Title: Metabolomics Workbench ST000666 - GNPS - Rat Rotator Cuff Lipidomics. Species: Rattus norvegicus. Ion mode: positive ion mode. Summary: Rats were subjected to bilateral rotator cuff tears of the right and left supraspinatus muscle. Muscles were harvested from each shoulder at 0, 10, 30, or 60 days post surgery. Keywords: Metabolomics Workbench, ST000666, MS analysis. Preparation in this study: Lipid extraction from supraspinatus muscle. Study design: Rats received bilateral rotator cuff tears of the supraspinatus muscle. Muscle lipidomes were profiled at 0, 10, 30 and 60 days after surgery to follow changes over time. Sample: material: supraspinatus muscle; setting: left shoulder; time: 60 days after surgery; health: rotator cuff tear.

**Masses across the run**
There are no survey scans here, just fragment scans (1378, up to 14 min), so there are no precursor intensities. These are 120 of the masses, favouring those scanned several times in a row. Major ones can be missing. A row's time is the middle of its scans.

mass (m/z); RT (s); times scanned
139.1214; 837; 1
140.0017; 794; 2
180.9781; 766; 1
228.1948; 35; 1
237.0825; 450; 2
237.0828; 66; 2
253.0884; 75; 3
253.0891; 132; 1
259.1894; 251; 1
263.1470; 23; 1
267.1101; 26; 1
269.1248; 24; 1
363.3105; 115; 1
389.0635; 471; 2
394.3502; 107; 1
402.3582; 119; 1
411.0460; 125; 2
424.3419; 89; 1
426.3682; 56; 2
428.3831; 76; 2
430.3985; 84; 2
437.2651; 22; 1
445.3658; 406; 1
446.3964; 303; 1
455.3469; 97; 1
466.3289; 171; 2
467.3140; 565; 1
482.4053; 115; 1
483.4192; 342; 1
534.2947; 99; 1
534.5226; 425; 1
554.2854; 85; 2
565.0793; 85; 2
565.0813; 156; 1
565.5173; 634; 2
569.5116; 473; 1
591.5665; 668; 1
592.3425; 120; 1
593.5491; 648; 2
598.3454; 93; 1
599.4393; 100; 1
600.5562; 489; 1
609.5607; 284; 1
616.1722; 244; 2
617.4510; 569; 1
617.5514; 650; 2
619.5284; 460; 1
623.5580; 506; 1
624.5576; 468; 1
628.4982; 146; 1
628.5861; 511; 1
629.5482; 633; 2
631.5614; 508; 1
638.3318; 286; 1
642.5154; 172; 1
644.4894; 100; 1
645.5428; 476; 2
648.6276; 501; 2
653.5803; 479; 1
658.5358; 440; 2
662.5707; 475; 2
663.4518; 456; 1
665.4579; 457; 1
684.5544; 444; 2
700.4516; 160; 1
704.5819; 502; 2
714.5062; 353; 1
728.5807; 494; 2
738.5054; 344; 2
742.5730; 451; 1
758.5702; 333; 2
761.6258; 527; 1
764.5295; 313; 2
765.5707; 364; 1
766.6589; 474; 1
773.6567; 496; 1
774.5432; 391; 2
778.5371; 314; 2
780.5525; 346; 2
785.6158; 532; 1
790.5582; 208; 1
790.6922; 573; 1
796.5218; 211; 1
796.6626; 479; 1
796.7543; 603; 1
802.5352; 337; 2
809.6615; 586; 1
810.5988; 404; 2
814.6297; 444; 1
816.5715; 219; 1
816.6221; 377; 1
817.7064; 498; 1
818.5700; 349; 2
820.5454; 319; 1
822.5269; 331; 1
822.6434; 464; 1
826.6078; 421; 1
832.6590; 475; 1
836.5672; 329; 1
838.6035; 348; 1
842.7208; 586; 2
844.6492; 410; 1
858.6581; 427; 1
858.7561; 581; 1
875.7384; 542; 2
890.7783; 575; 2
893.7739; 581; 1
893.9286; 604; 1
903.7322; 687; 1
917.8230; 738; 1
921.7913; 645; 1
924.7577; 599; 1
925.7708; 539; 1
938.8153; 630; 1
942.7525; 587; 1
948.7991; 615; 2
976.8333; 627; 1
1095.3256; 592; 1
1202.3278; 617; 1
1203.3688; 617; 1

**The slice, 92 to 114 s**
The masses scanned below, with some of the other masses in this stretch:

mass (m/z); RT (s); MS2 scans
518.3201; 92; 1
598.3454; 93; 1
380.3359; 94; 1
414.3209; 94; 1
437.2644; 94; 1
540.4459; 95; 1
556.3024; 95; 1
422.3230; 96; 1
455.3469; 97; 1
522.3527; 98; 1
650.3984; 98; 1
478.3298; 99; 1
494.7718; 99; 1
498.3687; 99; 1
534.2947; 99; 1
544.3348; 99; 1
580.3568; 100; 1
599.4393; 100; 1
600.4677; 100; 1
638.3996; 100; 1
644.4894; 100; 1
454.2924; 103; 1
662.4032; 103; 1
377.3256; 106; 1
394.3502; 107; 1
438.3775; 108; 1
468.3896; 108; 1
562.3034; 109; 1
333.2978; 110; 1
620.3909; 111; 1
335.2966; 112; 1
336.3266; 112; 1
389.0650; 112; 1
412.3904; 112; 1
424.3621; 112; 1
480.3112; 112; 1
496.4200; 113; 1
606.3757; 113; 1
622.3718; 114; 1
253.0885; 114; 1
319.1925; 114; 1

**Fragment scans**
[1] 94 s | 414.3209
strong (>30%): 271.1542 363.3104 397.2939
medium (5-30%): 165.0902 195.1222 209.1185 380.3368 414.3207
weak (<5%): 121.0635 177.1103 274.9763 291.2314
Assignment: Precursor ion composition C23H44NO5+; no structure assigned.
Peak formulas, by exact mass:
  m/z 414.3207 precursor
  m/z 397.2939 C23H41O5+
  m/z 271.1542 C14H23O5+
  m/z 209.1185 C12H17O3+
  m/z 195.1222 C8H19O5+
  m/z 165.0902 C10H13O2+

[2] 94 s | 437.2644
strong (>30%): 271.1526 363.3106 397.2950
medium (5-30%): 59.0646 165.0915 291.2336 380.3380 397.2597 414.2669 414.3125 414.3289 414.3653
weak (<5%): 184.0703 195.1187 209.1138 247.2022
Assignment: Tentative composition C21H42O7P+. Another ion of the same compound would help confirm this. Much of the strong signal is not assigned to this ion.

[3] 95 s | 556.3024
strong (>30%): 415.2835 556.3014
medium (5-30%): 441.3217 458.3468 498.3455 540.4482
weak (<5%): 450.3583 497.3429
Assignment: Composition C28H47NO8P+; not identified further. Confidence 0.94.
Peak formulas, by exact mass:
  m/z 556.3014 precursor
  m/z 415.2835 C26H39O4+

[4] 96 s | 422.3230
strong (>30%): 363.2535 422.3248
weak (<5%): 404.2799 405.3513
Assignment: Composition C23H45NNaO4+; not identified further. Another ion of the same compound would help confirm this.

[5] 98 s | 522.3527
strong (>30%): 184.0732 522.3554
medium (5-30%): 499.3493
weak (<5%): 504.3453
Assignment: Composition C26H53NO7P+; not identified further. Confidence 0.99.
Peak formulas, by exact mass:
  m/z 522.3554 precursor
  m/z 504.3453 C26H51NO6P+
  m/z 184.0732 C5H15NO4P+

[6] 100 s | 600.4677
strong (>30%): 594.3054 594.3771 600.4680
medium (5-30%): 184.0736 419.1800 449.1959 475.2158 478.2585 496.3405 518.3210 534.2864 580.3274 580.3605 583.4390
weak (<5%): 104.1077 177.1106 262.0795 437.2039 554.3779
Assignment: Tentative composition C30H66NO10+. A better scan would help confirm this. Much of the strong signal is not assigned to this ion.

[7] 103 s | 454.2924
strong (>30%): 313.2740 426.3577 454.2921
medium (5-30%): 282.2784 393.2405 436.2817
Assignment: Fragments are those of a lysophosphatidylethanolamine. Mass fits LPE 16:0, C21H44NO7P, as [M+H]+.
Peak formulas, by exact mass:
  m/z 454.2921 precursor
  m/z 436.2817 C21H43NO6P+
  m/z 393.2405 C19H38O6P+
  m/z 313.2740 C19H37O3+
  m/z 282.2784 C18H36NO+

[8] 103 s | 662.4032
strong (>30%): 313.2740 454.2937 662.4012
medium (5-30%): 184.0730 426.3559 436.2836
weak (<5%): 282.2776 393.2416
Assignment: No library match. Candidate ion formulas, none certain: C40H56NO7+ 0.14.

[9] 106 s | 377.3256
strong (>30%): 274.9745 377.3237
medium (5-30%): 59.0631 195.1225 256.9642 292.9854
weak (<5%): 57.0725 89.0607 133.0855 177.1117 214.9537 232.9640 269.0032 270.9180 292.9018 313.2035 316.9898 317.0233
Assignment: Composition C21H45O5+; not identified further. Another ion of the same compound would help confirm this.

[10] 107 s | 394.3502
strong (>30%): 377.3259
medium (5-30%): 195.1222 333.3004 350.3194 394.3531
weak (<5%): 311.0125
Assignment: Likely formula C21H44O5 ([M+NH4]+, ion C21H48NO5+). Confidence 0.88.
Chance of each structure for C21H44O5 [M+NH4]+:
  2-[2-[2-(2-tridecoxyethoxy)ethoxy]ethoxy]ethanol, CCCCCCCCCCCCCOCCOCCOCCOCCO (0.25)
  2-[2-[2-[2-(11-methyldodecoxy)ethoxy]ethoxy]ethoxy]ethanol, CC(C)CCCCCCCCCCOCCOCCOCCOCCO (0.03)
  not listed (0.72)
Peak formulas, by exact mass:
  m/z 394.3531 precursor
  m/z 377.3259 C21H45O5+
  m/z 333.3004 C19H41O4+
  m/z 195.1222 C8H19O5+

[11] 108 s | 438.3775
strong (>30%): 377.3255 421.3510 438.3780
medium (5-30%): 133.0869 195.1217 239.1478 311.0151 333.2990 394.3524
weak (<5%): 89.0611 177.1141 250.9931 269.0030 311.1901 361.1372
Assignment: Likely formula C23H48O6 ([M+NH4]+, ion C23H52NO6+). Confidence 0.88. Class: Organooxygen compounds. A better scan would help confirm this.
Peak formulas, by exact mass:
  m/z 438.3780 precursor
  m/z 421.3510 C23H49O6+
  m/z 377.3255 C21H45O5+
  m/z 333.2990 C19H41O4+
  m/z 239.1478 C10H23O6+
  m/z 195.1217 C8H19O5+

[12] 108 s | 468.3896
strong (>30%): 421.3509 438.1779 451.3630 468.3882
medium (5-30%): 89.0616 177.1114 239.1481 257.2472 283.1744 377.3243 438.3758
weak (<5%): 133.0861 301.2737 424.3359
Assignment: Tentatively Hexaethylene glycol monododecyl ether, CCCCCCCCCCCCOCCOCCOCCOCCOCCOCCO or a related isomer (C24H50O7, [M+NH4]+). Confidence 0.54.
Peak formulas, by exact mass:
  m/z 468.3882 precursor
  m/z 451.3630 C24H51O7+
  m/z 421.3509 C23H49O6+
  m/z 377.3243 C21H45O5+
  m/z 283.1744 C12H27O7+
  m/z 257.2472 C16H33O2+
  m/z 239.1481 C10H23O6+

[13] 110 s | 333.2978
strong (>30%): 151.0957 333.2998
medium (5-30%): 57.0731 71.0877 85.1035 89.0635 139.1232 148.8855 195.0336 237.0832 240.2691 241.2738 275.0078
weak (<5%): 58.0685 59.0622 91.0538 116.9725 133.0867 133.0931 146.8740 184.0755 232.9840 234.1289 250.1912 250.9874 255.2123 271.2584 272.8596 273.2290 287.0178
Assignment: Likely formula C19H40O4 ([M+H]+, ion C19H41O4+).

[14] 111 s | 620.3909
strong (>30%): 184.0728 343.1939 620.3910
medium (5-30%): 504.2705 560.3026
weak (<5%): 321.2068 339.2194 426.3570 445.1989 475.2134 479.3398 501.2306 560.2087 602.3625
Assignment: Tentative composition C31H59NO9P+. A better scan would help confirm this.

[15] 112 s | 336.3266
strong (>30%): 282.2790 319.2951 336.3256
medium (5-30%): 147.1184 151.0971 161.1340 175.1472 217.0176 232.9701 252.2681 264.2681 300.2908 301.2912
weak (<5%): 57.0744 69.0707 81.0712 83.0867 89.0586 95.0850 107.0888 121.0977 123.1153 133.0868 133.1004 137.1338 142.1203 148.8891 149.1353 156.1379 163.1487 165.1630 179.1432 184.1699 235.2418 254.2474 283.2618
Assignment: Tentative composition C22H42NO+. A better scan would help confirm this. Confidence 0.90.
Peak formulas, by exact mass:
  m/z 336.3256 precursor
  m/z 301.2912 C22H37+
  m/z 282.2790 C18H36NO+
  m/z 264.2681 C18H34N+
  m/z 254.2474 C16H32NO+
  m/z 252.2681 C17H34N+
  m/z 179.1432 C12H19O+
  m/z 175.1472 C13H19+
  m/z 165.1630 C12H21+
  m/z 69.0707 C5H9+

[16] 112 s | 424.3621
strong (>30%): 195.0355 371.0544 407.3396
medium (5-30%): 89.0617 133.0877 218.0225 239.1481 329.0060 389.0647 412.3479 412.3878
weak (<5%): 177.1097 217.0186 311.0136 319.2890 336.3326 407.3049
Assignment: Tentative composition C22H50NO6+. Much of the strong signal is not assigned to this ion.

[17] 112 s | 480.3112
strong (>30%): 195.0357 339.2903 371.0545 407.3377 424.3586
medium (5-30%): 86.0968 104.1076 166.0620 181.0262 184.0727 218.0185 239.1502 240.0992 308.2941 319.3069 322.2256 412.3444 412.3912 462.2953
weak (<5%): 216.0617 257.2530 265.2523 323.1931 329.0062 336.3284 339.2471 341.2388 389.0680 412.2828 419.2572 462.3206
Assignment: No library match. No formula scored well. Small ions: 104.1076 C5H14NO+, 86.0968 C5H12N+.

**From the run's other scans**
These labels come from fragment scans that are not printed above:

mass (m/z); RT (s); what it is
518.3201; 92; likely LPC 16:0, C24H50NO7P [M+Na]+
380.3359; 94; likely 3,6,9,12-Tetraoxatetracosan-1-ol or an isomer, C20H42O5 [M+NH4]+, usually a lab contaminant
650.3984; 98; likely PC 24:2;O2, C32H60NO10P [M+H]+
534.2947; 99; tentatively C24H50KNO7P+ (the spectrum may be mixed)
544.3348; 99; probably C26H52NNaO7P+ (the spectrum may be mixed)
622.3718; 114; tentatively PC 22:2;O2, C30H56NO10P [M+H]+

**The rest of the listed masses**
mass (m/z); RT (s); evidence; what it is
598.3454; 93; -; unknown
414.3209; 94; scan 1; C23H44NO5+, in a PEG-type series, so probably a contaminant
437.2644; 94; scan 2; tentatively C21H42O7P+ (the spectrum may be mixed)
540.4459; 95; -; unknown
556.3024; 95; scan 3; C28H47NO8P+
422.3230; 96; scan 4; probably C23H45NNaO4+
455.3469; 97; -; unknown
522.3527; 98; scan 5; C26H53NO7P+
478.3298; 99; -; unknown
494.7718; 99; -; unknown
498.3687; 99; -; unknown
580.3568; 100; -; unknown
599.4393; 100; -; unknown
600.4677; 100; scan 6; tentatively C30H66NO10+ (the spectrum may be mixed)
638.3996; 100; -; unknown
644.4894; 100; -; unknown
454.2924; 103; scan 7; LPE 16:0, C21H44NO7P [M+H]+
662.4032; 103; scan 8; unknown
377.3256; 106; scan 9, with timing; probably [M+H]+ of the molecule that gives 394.3502 (C21H44O5), in a PEG-type series, so probably a contaminant
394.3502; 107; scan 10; probably C21H44O5 [M+NH4]+, in a PEG-type series, so probably a contaminant
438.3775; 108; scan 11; probably C23H48O6 [M+NH4]+, in a PEG-type series, so probably a contaminant
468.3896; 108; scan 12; tentatively Hexaethylene glycol monododecyl ether or an isomer, C24H50O7 [M+NH4]+, usually a lab contaminant
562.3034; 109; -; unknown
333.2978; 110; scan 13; probably C19H40O4 [M+H]+
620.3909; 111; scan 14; tentatively C31H59NO9P+
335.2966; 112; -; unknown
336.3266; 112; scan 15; tentatively C22H42NO+
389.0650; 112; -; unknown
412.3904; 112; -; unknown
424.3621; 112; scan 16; tentatively C22H50NO6+ (the spectrum may be mixed)
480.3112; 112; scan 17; unknown
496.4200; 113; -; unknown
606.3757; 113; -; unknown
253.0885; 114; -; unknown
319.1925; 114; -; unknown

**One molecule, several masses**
- At 107 s, 2 masses probably come from one molecule, C21H44O5, in a PEG-type series, so probably a contaminant: 394.3502 [M+NH4]+ and 377.3256 [M+H]+.